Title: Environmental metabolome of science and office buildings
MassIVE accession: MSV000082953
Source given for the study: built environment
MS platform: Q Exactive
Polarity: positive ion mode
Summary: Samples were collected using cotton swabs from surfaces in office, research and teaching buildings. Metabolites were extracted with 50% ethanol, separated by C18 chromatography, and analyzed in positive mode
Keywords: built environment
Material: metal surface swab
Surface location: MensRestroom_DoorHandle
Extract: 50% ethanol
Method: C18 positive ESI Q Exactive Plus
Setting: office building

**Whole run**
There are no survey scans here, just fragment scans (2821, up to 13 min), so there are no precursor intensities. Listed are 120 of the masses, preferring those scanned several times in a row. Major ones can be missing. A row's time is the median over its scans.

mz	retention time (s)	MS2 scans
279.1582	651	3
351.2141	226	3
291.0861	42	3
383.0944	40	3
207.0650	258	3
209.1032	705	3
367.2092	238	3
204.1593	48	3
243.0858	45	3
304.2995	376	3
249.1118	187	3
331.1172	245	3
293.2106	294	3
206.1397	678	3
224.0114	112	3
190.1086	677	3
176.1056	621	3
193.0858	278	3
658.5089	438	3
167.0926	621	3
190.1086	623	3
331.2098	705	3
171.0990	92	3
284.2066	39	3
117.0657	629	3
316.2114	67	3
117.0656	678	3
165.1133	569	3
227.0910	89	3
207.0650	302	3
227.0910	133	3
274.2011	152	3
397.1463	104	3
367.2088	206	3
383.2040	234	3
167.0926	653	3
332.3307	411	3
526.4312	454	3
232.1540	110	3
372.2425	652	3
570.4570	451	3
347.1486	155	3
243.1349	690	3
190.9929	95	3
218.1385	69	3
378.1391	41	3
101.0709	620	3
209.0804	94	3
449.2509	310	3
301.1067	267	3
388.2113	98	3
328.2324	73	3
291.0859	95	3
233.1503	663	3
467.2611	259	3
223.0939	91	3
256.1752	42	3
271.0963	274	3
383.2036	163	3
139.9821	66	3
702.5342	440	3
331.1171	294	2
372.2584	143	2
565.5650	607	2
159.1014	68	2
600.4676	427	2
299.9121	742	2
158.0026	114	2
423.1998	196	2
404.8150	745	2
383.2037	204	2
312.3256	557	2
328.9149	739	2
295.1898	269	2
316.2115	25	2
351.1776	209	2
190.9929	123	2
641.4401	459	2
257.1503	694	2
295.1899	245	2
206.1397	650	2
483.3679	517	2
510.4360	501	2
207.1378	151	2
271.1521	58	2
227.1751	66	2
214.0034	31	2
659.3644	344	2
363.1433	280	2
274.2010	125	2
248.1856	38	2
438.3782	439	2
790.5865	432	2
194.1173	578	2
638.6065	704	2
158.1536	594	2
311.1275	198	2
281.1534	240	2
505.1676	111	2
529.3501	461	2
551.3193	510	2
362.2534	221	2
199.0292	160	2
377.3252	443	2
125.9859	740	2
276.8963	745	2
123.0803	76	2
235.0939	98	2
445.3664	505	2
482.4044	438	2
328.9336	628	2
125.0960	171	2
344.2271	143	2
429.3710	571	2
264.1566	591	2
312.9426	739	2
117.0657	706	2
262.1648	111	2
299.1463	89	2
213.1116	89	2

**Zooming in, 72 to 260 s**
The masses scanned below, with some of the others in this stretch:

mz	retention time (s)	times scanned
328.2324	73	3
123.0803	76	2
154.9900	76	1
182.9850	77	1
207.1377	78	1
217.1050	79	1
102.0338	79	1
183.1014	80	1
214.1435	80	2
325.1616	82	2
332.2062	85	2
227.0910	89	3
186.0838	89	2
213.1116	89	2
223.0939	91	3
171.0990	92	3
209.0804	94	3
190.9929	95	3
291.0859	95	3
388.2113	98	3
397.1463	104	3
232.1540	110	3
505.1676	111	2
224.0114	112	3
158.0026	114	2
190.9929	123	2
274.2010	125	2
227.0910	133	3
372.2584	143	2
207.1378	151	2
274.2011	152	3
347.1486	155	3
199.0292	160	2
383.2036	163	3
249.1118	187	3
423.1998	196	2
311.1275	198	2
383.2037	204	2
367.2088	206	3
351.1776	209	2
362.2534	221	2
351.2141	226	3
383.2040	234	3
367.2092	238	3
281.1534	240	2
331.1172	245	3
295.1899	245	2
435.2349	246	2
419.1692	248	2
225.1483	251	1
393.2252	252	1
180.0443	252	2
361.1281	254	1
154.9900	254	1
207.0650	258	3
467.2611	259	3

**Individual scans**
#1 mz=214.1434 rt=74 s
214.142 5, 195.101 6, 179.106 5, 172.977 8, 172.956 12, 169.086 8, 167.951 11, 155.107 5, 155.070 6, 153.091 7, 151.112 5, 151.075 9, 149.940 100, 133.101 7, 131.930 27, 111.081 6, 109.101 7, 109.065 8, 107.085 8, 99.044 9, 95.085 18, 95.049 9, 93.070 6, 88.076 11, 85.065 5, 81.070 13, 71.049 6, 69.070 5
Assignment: Likely formula C11H16O3 ([M+NH4]+, ion C11H20NO3+). Much of the strong signal is not assigned to this ion.

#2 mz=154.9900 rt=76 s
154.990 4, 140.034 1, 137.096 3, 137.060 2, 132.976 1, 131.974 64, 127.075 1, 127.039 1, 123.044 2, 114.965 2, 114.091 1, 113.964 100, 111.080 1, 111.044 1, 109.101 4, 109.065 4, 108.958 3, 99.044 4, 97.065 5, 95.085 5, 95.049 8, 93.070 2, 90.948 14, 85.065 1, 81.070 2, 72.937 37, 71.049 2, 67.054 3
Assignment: Likely inorganic or metal-containing ion.

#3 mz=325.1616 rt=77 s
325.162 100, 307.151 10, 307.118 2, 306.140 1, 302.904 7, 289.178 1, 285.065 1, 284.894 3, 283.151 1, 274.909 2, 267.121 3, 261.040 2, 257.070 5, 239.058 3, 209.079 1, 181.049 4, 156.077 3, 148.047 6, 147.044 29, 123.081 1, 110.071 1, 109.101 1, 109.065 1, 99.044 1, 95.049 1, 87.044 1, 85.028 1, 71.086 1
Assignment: Best ion formula, uncertain: C15H26NaO6+. This scan alone may not settle the call.
Fragment ions: 87.044 C4H7O2+; 95.049 C6H7O+; 109.101 C8H13+; 147.044 C9H7O2+; 267.121 C12H20NaO5+ (loss of C3H6O); 283.151 C13H24NaO5+ (loss of C2H2O); 307.151 C15H24NaO5+ (loss of H2O); 325.162 C15H26NaO6+ (precursor)

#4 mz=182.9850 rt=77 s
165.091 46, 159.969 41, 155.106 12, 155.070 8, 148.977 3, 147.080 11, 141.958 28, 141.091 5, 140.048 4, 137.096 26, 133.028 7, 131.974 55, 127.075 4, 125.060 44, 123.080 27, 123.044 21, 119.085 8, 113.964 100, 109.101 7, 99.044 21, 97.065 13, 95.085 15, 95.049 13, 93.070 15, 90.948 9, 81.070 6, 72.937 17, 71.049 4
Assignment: Probably not a sample metabolite as such: iron adduct ion, FeC5H7N2O2+.

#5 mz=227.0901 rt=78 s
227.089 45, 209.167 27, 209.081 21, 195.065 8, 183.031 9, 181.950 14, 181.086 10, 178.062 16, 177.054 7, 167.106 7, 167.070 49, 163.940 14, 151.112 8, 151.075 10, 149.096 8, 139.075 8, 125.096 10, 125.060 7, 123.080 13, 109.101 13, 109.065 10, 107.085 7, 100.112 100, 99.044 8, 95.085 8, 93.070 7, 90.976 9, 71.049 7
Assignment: Likely formula C11H14O5 ([M+H]+, ion C11H15O5+).

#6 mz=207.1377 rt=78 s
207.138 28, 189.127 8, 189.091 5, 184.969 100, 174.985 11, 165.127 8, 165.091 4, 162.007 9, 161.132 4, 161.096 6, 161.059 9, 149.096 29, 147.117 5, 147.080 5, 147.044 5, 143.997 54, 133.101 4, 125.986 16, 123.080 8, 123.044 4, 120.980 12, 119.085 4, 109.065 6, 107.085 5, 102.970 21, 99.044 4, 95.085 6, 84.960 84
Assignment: Ion formula C13H19O2+; adduct and structure open. This scan alone may not settle the call. Much of the strong signal is not assigned to this ion.

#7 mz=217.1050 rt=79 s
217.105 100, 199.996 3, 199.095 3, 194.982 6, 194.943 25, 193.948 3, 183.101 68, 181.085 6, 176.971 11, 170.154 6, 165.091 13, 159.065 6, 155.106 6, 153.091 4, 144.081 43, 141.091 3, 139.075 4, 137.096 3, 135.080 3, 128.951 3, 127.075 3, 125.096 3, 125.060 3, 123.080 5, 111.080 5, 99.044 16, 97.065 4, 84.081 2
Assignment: Low-mass fragments fit 159.065 C7H11O4+, 155.106 C9H15O2+, 139.075 C8H11O2+, 123.080 C8H11O+, 111.080 C7H11O+, 99.044 C5H7O2+, 97.065 C6H9O+.

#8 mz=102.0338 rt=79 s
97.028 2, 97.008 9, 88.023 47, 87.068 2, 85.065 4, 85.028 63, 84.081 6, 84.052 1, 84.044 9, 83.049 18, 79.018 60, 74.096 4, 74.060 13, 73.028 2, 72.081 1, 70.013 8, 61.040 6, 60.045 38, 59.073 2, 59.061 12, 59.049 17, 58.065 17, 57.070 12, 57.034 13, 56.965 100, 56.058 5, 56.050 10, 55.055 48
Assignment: Not annotated.

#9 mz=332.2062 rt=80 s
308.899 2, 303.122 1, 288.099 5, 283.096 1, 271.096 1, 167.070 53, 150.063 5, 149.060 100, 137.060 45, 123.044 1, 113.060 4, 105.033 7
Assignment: Likely formula C16H26O6 ([M+NH4]+, ion C16H30NO6+). This scan alone may not settle the call.
Fragment ions: 105.033 C7H5O+; 137.060 C8H9O2+; 149.060 C9H9O2+; 167.070 C9H11O3+

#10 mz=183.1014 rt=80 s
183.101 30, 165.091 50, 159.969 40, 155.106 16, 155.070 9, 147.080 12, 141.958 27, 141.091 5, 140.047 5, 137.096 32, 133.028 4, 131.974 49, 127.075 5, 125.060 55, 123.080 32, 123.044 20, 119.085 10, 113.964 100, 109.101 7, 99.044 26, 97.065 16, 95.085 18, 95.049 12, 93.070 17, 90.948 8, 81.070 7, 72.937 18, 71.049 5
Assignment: Likely formula C10H14O3 ([M+H]+, ion C10H15O3+).
Fragment ions: 71.049 C4H7O+; 81.070 C6H9+; 93.070 C7H9+ (loss of C3H6O3); 95.049 C6H7O+ (loss of C4H8O2); 95.085 C7H11+ (loss of C3H4O3); 97.065 C6H9O+ (loss of C4H6O2); 99.044 C5H7O2+ (loss of C5H8O); 109.101 C8H13+ (loss of C2H2O3); 119.085 C9H11+ (loss of CH2O2 + H2O); 123.044 C7H7O2+ (loss of C3H8O); 123.080 C8H11O+ (loss of C2H4O2); 125.060 C7H9O2+ (loss of C3H6O); 127.075 C7H11O2+ (loss of C3H4O); 137.096 C9H13O+ (loss of CH2O2); 141.091 C8H13O2+ (loss of C2H2O); 147.080 C10H11O+ (loss of 2 H2O); 155.070 C8H11O3+ (loss of C2H4); 155.106 C9H15O2+ (loss of CO); 165.091 C10H13O2+ (loss of H2O); 183.101 C10H15O3+ (precursor)

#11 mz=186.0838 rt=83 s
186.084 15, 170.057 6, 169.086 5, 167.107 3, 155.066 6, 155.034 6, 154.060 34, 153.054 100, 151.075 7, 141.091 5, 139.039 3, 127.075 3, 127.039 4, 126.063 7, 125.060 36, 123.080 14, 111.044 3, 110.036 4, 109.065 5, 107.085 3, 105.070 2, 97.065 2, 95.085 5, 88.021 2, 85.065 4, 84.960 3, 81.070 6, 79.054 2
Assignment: [M+H]+ of C9H12O4; probably 3,4,5-Trimethoxyphenol, COc1cc(O)cc(OC)c1OC or a near isomer. Likely class: Phenols. The selected precursor is its M+1 isotope peak.

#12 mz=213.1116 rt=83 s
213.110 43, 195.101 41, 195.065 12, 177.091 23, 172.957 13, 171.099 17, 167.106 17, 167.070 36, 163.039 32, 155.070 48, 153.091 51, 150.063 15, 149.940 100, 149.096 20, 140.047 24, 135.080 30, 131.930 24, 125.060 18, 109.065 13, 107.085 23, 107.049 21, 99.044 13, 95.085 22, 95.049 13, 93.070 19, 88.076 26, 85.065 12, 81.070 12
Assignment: Likely formula C11H16O4 ([M+H]+, ion C11H17O4+).
Fragment ions: 81.070 C6H9+; 85.065 C5H9O+; 93.070 C7H9+; 95.049 C6H7O+; 95.085 C7H11+; 99.044 C5H7O2+; 107.049 C7H7O+; 107.085 C8H11+; 109.065 C7H9O+; 125.060 C7H9O2+ (loss of C4H8O2); 135.080 C9H11O+ (loss of C2H6O3); 140.047 C7H8O3+•; 149.096 C10H13O+ (loss of CH2O2 + H2O); 153.091 C9H13O2+ (loss of C2H4O2); 155.070 C8H11O3+ (loss of C3H6O); 167.070 C9H11O3+ (loss of C2H6O); 167.106 C10H15O2+ (loss of CH2O2); 177.091 C11H13O2+ (loss of 2 H2O); 195.101 C11H15O3+ (loss of H2O); 213.110 C11H17O4+ (precursor)

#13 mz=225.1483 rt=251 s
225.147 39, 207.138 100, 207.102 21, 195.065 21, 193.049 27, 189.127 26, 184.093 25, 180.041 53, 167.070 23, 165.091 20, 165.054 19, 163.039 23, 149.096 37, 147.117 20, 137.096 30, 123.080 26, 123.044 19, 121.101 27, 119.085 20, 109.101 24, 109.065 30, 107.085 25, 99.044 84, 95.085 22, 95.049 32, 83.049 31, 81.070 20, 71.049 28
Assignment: Likely formula C13H20O3 ([M+H]+, ion C13H21O3+).
Fragment ions: 71.049 C4H7O+; 81.070 C6H9+; 83.049 C5H7O+; 95.049 C6H7O+; 95.085 C7H11+; 99.044 C5H7O2+; 107.085 C8H11+; 109.065 C7H9O+; 109.101 C8H13+; 119.085 C9H11+; 121.101 C9H13+; 123.044 C7H7O2+; 123.080 C8H11O+; 137.096 C9H13O+ (loss of C4H8O2); 147.117 C11H15+ (loss of C2H6O3); 149.096 C10H13O+ (loss of C3H8O2); 165.091 C10H13O2+ (loss of C3H8O); 167.070 C9H11O3+ (loss of C4H10); 189.127 C13H17O+ (loss of 2 H2O); 207.138 C13H19O2+ (loss of H2O); 225.147 C13H21O3+ (precursor)

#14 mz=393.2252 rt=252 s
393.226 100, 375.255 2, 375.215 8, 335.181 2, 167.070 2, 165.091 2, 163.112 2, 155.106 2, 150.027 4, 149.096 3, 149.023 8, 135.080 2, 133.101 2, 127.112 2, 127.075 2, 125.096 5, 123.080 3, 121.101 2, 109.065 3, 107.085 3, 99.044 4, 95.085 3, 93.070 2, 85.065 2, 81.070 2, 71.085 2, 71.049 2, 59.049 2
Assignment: Best ion formula, uncertain: C22H33O6+.
Fragment ions: 59.049 C3H7O+; 71.049 C4H7O+; 71.085 C5H11+; 81.070 C6H9+; 85.065 C5H9O+; 93.070 C7H9+; 95.085 C7H11+; 99.044 C5H7O2+; 107.085 C8H11+; 109.065 C7H9O+; 121.101 C9H13+; 123.080 C8H11O+; 125.096 C8H13O+; 127.075 C7H11O2+; 127.112 C8H15O+; 133.101 C10H13+; 135.080 C9H11O+; 149.023 C8H5O3+; 149.096 C10H13O+; 155.106 C9H15O2+; 163.112 C11H15O+; 165.091 C10H13O2+; 167.070 C9H11O3+; 375.215 C22H31O5+ (loss of H2O); 393.226 C22H33O6+ (precursor)

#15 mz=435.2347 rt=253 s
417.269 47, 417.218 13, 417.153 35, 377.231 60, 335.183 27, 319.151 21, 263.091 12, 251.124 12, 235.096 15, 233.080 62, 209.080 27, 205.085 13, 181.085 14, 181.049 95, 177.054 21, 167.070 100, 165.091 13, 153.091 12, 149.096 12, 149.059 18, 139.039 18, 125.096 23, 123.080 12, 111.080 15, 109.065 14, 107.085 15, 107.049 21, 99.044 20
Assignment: Best ion formula, uncertain: C22H36NaO7+.
Fragment ions: 99.044 C5H7O2+; 107.049 C7H7O+; 107.085 C8H11+; 109.065 C7H9O+; 111.080 C7H11O+; 123.080 C8H11O+; 125.096 C8H13O+; 139.039 C7H7O3+; 149.059 C9H9O2+; 149.096 C10H13O+; 153.091 C9H13O2+; 165.091 C10H13O2+; 167.070 C9H11O3+; 177.054 C10H9O3+; 181.049 C9H9O4+; 181.085 C10H13O3+; 205.085 C12H13O3+; 209.080 C11H13O4+; 233.080 C13H13O4+; 235.096 C13H15O4+; 251.124 C12H20NaO4+; 319.151 C16H24NaO5+; 335.183 C17H28NaO5+; 377.231 C22H33O5+

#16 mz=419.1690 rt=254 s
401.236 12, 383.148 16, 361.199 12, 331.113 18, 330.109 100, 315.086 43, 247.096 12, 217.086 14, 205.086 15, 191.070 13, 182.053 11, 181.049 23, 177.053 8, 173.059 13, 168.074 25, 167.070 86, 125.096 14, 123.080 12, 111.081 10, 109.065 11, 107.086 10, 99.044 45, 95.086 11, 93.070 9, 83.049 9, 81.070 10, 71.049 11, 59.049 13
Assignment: [M+H]+ of C22H26O8; best candidate, uncertain: syringaresinol, COc1cc(C2OCC3C(c4cc(OC)c(O)c(OC)c4)OCC23)cc(OC)c1O.
Fragment ions: 59.049 C3H7O+; 71.049 C4H7O+; 81.070 C6H9+; 83.049 C5H7O+; 93.070 C7H9+; 95.086 C7H11+; 99.044 C5H7O2+; 107.086 C8H11+; 109.065 C7H9O+; 111.081 C7H11O+; 123.080 C8H11O+; 125.096 C8H13O+; 167.070 C9H11O3+; 173.059 C11H9O2+; 177.053 C10H9O3+; 181.049 C9H9O4+; 191.070 C11H11O3+; 205.086 C12H13O3+; 217.086 C13H13O3+; 247.096 C14H15O4+; 315.086 C17H15O6+; 330.109 C18H18O6+•; 383.148 C22H23O6+ (loss of 2 H2O)
Structure candidates for C22H26O8 [M+H]+, most likely first: syringaresinol, COc1cc(C2OCC3C(c4cc(OC)c(O)c(OC)c4)OCC23)cc(OC)c1O, p=0.60; COc1cc(O)cc(OC)c1C1OCC2C(c3c(OC)cc(O)cc3OC)OCC12, p=0.03; none of these, p=0.37

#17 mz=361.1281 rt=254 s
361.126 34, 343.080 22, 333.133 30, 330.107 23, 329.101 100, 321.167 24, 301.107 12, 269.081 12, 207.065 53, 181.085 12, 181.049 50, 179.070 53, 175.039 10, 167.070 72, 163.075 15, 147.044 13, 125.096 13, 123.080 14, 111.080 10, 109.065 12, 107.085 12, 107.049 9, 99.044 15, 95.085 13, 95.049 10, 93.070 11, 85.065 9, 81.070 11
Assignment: Likely formula C19H20O7 ([M+H]+, ion C19H21O7+).
Fragment ions: 81.070 C6H9+; 85.065 C5H9O+; 93.070 C7H9+; 95.049 C6H7O+; 95.085 C7H11+; 99.044 C5H7O2+; 107.049 C7H7O+; 107.085 C8H11+; 109.065 C7H9O+; 111.080 C7H11O+; 123.080 C8H11O+; 125.096 C8H13O+; 147.044 C9H7O2+; 163.075 C10H11O2+; 167.070 C9H11O3+; 175.039 C10H7O3+; 179.070 C10H11O3+; 181.049 C9H9O4+; 181.085 C10H13O3+; 207.065 C11H11O4+; 269.081 C16H13O4+ (loss of C3H8O3); 301.107 C17H17O5+ (loss of C2H4O2); 329.101 C18H17O6+ (loss of CH4O); 333.133 C18H21O6+ (loss of CO); 361.126 C19H21O7+ (precursor)

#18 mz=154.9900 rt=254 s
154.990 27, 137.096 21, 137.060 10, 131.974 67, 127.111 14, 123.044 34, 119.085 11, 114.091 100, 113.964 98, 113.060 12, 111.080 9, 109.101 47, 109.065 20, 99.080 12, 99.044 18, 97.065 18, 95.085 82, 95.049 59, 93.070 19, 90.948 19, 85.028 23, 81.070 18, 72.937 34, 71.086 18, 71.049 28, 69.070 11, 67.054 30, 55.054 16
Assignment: Probably not a sample metabolite as such: iron adduct ion, FeC4H7N2O+. This scan alone may not settle the call.

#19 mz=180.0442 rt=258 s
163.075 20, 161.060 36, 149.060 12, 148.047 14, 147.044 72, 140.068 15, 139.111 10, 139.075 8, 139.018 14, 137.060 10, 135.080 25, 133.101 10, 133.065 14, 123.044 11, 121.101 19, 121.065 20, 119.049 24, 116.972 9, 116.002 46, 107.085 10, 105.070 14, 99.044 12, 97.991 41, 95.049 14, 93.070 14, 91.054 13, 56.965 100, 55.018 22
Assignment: Low-mass fragments fit 105.070 C8H9+, 55.018 C3H3O+.

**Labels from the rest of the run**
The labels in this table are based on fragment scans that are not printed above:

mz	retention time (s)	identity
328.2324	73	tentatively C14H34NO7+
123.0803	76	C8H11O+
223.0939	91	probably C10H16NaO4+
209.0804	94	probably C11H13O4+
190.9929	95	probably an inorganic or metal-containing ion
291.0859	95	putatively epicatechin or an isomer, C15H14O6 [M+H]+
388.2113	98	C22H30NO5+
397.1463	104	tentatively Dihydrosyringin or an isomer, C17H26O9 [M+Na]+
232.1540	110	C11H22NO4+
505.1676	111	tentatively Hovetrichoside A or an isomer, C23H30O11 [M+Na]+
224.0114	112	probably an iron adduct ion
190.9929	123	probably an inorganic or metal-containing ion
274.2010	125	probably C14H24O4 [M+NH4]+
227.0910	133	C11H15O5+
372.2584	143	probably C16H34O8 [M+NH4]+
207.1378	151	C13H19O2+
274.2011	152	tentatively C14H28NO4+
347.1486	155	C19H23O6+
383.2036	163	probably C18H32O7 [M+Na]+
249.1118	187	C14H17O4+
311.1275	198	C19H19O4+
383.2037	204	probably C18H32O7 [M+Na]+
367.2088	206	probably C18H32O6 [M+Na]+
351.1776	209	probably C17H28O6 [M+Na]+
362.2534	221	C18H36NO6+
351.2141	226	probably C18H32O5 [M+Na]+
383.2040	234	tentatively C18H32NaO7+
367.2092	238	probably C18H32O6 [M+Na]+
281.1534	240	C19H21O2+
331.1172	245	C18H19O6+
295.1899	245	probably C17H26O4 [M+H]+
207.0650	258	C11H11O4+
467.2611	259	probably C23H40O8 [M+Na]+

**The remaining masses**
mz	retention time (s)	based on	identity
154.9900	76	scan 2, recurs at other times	probably an inorganic or metal-containing ion (perhaps background, or a peak's tail)
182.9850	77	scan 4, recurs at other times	probably an iron adduct ion (perhaps background, or a peak's tail)
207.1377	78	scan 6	probably C13H19O2+ (the spectrum may be mixed)
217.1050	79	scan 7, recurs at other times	not assigned (perhaps background, or a peak's tail)
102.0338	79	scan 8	not assigned
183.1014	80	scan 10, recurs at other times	probably C10H14O3 [M+H]+ (perhaps background, or a peak's tail)
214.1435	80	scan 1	probably C11H16O3 [M+NH4]+ (the spectrum may be mixed)
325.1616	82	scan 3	tentatively C15H26NaO6+
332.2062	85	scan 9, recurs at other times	probably C16H26O6 [M+NH4]+ (perhaps background, or a peak's tail)
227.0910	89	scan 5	probably C11H14O5 [M+H]+
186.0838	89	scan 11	perhaps an isotope peak of C9H13O4+
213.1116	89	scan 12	probably C11H16O4 [M+H]+
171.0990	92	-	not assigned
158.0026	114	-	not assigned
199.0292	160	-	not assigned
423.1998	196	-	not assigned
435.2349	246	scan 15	tentatively C22H36NaO7+
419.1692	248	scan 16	tentatively syringaresinol, C22H26O8 [M+H]+
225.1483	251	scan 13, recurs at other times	probably C13H20O3 [M+H]+ (perhaps background, or a peak's tail)
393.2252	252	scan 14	tentatively C22H33O6+
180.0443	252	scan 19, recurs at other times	not assigned (perhaps background, or a peak's tail)
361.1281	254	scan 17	probably C19H20O7 [M+H]+
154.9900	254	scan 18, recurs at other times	probably an iron adduct ion (perhaps background, or a peak's tail)